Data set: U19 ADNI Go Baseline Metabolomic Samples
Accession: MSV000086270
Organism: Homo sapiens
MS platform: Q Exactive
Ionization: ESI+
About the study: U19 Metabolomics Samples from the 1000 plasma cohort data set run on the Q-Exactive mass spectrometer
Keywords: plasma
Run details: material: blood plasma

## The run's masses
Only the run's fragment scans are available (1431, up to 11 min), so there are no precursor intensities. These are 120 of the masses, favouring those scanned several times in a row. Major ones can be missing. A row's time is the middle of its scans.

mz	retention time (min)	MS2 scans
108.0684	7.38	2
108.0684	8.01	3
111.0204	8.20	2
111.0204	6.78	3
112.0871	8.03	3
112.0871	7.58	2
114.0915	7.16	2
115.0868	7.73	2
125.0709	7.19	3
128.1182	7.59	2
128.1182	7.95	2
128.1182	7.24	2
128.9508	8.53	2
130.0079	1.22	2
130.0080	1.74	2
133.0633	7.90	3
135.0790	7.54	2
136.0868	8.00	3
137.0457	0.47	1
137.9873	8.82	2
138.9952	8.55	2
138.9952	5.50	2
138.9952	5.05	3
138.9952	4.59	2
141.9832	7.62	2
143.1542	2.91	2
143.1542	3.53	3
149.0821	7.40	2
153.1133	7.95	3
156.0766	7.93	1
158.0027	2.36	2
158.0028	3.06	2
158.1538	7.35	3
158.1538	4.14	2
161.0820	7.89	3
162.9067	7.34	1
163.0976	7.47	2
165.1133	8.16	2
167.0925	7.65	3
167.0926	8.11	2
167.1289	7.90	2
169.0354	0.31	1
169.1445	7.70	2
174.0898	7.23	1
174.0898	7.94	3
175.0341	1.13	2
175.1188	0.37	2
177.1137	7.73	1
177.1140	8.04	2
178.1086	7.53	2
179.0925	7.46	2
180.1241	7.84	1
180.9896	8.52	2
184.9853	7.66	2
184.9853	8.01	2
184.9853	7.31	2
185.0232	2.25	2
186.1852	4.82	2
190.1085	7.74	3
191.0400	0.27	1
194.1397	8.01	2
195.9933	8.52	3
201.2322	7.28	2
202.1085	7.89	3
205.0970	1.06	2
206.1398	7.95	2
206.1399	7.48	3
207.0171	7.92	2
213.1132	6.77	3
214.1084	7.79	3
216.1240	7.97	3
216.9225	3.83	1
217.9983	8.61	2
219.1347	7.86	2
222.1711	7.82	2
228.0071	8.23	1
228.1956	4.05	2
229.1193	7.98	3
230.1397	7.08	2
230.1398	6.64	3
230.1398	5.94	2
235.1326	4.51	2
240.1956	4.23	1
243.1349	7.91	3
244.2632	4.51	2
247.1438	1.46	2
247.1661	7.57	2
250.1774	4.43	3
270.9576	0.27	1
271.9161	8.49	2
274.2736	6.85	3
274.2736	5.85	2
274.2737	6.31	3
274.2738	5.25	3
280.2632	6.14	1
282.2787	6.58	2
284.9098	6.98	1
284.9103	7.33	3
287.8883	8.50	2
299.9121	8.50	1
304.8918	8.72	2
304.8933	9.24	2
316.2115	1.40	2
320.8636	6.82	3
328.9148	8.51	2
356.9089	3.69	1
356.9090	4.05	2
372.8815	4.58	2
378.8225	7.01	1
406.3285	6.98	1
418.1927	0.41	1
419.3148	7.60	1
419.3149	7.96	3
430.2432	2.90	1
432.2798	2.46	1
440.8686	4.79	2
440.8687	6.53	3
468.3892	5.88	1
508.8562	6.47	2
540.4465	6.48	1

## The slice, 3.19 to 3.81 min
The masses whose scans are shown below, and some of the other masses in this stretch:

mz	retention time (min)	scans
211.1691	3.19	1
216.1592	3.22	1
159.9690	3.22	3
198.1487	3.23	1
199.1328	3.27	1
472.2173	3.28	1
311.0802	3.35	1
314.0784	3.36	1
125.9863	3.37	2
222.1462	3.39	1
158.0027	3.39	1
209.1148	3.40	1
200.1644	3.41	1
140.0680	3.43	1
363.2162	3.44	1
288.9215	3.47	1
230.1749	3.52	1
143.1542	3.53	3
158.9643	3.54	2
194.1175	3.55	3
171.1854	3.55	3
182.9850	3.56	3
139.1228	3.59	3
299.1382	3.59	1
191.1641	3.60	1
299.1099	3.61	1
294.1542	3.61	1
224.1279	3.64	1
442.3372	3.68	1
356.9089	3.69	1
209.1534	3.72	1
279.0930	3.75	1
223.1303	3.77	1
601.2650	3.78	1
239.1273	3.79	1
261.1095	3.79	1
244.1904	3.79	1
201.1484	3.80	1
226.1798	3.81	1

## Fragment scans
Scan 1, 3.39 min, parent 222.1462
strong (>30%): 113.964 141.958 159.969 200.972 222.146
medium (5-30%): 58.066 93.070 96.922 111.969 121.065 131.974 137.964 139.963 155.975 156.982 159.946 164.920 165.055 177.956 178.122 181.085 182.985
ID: The ion is C11H21NNaO2+. Another ion of the same compound would help confirm this. Much of the strong signal is not assigned to this ion.

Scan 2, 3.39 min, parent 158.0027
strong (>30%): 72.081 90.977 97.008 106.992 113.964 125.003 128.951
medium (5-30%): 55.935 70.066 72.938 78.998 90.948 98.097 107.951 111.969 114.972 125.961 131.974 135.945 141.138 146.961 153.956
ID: No confident match or formula.

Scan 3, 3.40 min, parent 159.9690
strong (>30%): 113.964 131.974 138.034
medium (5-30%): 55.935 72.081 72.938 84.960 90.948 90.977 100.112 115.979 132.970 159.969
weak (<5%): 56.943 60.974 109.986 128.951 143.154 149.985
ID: Likely inorganic or metal-containing ion.

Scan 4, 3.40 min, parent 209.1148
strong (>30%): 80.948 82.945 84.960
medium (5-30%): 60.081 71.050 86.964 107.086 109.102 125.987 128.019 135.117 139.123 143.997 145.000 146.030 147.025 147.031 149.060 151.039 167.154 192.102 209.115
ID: The ion is C10H18NaO3+. Another ion of the same compound would help confirm this. Much of the strong signal is not assigned to this ion.

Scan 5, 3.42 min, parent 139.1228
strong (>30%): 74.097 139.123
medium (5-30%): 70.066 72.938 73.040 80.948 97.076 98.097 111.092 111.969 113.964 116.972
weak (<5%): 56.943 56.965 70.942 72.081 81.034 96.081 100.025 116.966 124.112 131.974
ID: Best ion formula, uncertain: C8H15N2+. The call may need more than this one scan.
Annotated peaks:
- 70.066: C4H8N+ (C4H7N lost)
- 72.081: C4H10N+ (C4H5N lost)
- 74.097: C4H12N+ (C4H3N lost)
- 96.081: C6H10N+ (C2H5N lost)
- 97.076: C5H9N2+ (C3H6 lost)
- 98.097: C6H12N+ (C2H3N lost)
- 111.092: C6H11N2+ (C2H4 lost)
- 139.123: C8H15N2+ precursor

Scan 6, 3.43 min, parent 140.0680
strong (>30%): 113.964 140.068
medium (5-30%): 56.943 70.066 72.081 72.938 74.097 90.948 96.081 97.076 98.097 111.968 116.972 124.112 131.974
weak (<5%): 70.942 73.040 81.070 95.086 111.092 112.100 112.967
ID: Unknown.

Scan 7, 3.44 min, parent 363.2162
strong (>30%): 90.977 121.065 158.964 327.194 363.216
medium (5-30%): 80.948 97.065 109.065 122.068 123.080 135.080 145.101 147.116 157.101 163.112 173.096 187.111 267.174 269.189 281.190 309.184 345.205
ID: Tentatively Hydrocortisone, CC12CCC(=O)C=C1CCC1C2C(O)CC2(C)C1CCC2(O)C(=O)CO (C21H30O5, [M+H]+). Likely class: Steroids and steroid derivatives.
Annotated peaks:
- 97.065: C6H9O+
- 109.065: C7H9O+
- 121.065: C8H9O+
- 123.080: C8H11O+
- 135.080: C9H11O+
- 145.101: C11H13+
- 147.116: C11H15+
- 157.101: C12H13+
- 163.112: C11H15O+
- 173.096: C12H13O+
- 187.111: C13H15O+
- 267.174: C19H23O+
- 269.189: C19H25O+ (C2H6O4 lost)
- 281.190: C20H25O+
- 309.184: C21H25O2+ (3 H2O lost)
- 345.205: C21H29O4+ (H2O lost)
- 363.216: C21H31O5+ precursor
Candidates for C21H30O5 [M+H]+, with the chance of each:
- Hydrocortisone, CC12CCC(=O)C=C1CCC1C2C(O)CC2(C)C1CCC2(O)C(=O)CO: 0.62
- CC12CCC(=O)C=C1CCC1(O)C2CCC2(C)C1CCC2(O)C(=O)CO: 0.05
- 18-hydroxycorticosterone, CC12CCC(=O)C=C1CCC1C2C(O)CC2(CO)C(C(=O)CO)CCC12: 0.05
- CC12CCC(=O)C=C1CCC1C2C(O)CC2(C)C1CCC21OC1(O)CO: 0.03
- CC12CCC(=O)C=C1CCC1C3CCC(O)(C(=O)CO)C3(C)CCC12O: 0.03
- something else: 0.22

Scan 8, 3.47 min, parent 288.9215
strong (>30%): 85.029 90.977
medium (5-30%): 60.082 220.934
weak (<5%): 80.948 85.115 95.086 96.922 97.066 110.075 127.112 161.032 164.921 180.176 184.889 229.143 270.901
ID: Likely inorganic or metal-containing ion. A better scan would help confirm this.

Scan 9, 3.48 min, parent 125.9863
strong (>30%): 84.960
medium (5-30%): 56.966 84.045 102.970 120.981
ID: Probably not a sample metabolite as such: calcium adduct ion, CaC3H4NO2+.

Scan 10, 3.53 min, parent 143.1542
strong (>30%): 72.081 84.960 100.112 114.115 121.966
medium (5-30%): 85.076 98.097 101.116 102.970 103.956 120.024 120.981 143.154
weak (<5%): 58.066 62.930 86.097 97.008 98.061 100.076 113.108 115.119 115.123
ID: C8H19N2+; most likely C8H18N2 as [M+H]+. No structure assigned.
Annotated peaks:
- 58.066: C3H8N+ (C5H11N lost)
- 72.081: C4H10N+ (C4H9N lost)
- 85.076: C4H9N2+ (C4H10 lost)
- 98.097: C6H12N+ (C2H7N lost)
- 100.112: C6H14N+ (C2H5N lost)
- 143.154: C8H19N2+ precursor

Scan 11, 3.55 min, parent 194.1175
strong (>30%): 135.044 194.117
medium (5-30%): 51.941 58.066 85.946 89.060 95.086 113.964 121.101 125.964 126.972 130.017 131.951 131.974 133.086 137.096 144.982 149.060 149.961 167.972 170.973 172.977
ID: The ion is C11H16NO2+. A better scan would help confirm this.

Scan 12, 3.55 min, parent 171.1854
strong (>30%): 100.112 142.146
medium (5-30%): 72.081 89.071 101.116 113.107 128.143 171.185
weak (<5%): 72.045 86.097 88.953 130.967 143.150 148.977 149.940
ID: C10H23N2+; most likely C10H22N2 as [M+H]+. No structure assigned.
Annotated peaks:
- 72.081: C4H10N+ (C6H13N lost)
- 100.112: C6H14N+ (C4H9N lost)
- 113.107: C6H13N2+ (C4H10 lost)
- 128.143: C8H18N+ (C2H5N lost)
- 171.185: C10H23N2+ precursor
Candidates for C10H22N2 [M+H]+, with the chance of each:
- N,N,N',N'-tetraethylethene-1,2-diamine, CCN(C=CN(CC)CC)CC: 0.17
- something else: 0.83

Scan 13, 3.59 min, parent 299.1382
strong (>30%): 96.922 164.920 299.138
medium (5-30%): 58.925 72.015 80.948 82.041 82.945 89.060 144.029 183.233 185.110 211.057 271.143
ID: Mass differences fit CO to 271.143. Small ions: 89.060 C4H9O2+.

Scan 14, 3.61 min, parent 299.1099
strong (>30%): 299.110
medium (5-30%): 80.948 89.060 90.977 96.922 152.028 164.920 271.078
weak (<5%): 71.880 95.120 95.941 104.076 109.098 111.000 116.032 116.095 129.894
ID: The ion is C12H20NaO7+. Another ion of the same compound would help confirm this.

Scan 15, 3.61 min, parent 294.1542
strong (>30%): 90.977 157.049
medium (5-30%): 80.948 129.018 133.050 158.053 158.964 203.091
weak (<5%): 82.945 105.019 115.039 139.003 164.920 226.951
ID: [M+NH4]+ of C12H20O7, probably Triethyl citrate, CCOC(=O)CC(O)(CC(=O)OCC)C(=O)OCC. Much of the strong signal is not assigned to this ion.

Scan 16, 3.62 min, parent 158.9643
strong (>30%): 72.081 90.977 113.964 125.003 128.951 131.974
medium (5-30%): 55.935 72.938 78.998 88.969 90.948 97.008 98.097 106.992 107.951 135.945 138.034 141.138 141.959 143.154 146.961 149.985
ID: Likely salt cluster ion.

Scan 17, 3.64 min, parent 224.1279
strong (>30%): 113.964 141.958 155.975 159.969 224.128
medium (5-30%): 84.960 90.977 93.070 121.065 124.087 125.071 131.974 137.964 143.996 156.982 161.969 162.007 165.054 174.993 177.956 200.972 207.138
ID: Best ion formula, uncertain: C12H18NO3+. The call may need more than this one scan. Much of the strong signal is not assigned to this ion.

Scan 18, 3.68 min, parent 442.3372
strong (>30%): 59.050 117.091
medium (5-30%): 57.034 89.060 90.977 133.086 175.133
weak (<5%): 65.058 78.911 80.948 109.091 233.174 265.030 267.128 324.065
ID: Tentatively PPG (7), CC(O)COC(C)COC(C)COC(C)COC(C)COC(C)COC(C)CO (C21H44O8, [M+NH4]+). Likely class: Organooxygen compounds.
Annotated peaks:
- 57.034: C3H5O+
- 59.050: C3H7O+
- 89.060: C4H9O2+
- 117.091: C6H13O2+
- 133.086: C6H13O3+
- 175.133: C9H19O3+
- 233.174: C12H25O4+
Candidates for C21H44O8 [M+NH4]+, with the chance of each:
- PPG (7), CC(O)COC(C)COC(C)COC(C)COC(C)COC(C)COC(C)CO: 0.65
- CC(O)COCC(C)OCC(C)OCC(C)OCC(C)OCC(C)OCC(C)O: 0.06
- something else: 0.29

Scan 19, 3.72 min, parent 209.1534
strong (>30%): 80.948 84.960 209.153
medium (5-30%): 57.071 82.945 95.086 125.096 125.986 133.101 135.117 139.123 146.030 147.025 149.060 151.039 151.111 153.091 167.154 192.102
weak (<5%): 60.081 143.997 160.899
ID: The ion is C13H21O2+. A better scan would help confirm this. Much of the strong signal is not assigned to this ion.

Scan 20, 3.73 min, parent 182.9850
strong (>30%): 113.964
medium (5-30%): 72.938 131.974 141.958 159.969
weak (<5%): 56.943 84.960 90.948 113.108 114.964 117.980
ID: Likely inorganic or metal-containing ion.

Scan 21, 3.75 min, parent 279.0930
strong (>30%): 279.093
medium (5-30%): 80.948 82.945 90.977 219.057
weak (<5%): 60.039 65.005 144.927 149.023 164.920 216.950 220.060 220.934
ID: The ion is C18H16OP+. A better scan would help confirm this.

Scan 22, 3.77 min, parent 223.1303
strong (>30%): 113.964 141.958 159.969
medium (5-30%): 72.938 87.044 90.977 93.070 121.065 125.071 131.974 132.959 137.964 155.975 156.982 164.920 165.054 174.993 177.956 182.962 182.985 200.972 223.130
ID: The ion is C11H20NaO3+. Another ion of the same compound would help confirm this. Much of the strong signal is not assigned to this ion.

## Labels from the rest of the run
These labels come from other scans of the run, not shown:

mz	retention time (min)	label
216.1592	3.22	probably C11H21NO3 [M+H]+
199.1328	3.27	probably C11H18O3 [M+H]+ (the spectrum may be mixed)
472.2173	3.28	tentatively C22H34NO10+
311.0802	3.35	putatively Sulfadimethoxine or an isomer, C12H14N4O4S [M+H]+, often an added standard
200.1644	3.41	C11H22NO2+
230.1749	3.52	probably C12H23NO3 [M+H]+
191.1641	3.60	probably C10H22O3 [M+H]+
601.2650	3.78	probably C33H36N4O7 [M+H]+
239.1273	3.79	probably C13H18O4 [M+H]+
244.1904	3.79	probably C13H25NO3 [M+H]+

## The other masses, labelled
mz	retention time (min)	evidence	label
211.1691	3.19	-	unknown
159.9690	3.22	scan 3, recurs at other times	probably an inorganic or metal-containing ion (perhaps background, or a peak's tail)
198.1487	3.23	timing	probably [M+H-H2O]+ of the molecule that gives 216.1592 (C11H21NO3)
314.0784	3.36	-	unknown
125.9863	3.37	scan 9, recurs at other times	probably a calcium adduct ion (perhaps background, or a peak's tail)
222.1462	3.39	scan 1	probably C11H21NNaO2+ (the spectrum may be mixed)
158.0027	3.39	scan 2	unknown
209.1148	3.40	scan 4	probably C10H18NaO3+ (the spectrum may be mixed)
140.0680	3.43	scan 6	unknown
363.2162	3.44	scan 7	tentatively Hydrocortisone, C21H30O5 [M+H]+
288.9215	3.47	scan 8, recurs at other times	probably an inorganic or metal-containing ion (perhaps background, or a peak's tail)
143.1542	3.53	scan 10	probably C8H18N2 [M+H]+
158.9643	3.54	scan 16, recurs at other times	probably a salt cluster ion (perhaps background, or a peak's tail)
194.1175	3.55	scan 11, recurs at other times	probably C11H16NO2+ (perhaps background, or a peak's tail)
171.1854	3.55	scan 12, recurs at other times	probably C10H22N2 [M+H]+ (perhaps background, or a peak's tail)
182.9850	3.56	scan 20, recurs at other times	probably an inorganic or metal-containing ion (perhaps background, or a peak's tail)
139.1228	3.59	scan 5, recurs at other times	tentatively C8H15N2+ (perhaps background, or a peak's tail)
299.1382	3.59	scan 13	unknown
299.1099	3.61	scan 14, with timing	probably [M+Na]+ of the molecule that gives 294.1542 (likely Triethyl citrate), usually a lab contaminant
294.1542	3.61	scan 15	likely Triethyl citrate, C12H20O7 [M+NH4]+ (the spectrum may be mixed), usually a lab contaminant
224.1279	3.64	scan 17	tentatively C12H18NO3+ (the spectrum may be mixed)
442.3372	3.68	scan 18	tentatively PPG (7), C21H44O8 [M+NH4]+, usually a lab contaminant
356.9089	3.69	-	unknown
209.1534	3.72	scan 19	probably C13H21O2+ (the spectrum may be mixed)
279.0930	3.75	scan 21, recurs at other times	probably C18H16OP+ (perhaps background, or a peak's tail)
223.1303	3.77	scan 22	probably C11H20NaO3+ (the spectrum may be mixed)
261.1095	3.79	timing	probably [M+Na]+ of the molecule that gives 239.1273 (C13H18O4)
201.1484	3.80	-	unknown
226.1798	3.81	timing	probably [M+H-H2O]+ of the molecule that gives 244.1904 (C13H25NO3)

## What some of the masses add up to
- At 3.22 min, 2 masses probably come from one molecule, C11H21NO3: 216.1592 [M+H]+ and 198.1487 [M+H-H2O]+.
- At 3.61 min, 2 masses probably come from one molecule, likely Triethyl citrate (C12H20O7), usually a lab contaminant: 294.1542 [M+NH4]+ and 299.1099 [M+Na]+.
- At 3.79 min, 2 masses probably come from one molecule, C13H18O4: 239.1273 [M+H]+ and 261.1095 [M+Na]+.
- At 3.79 min, 2 masses probably come from one molecule, C13H25NO3: 244.1904 [M+H]+ and 226.1798 [M+H-H2O]+.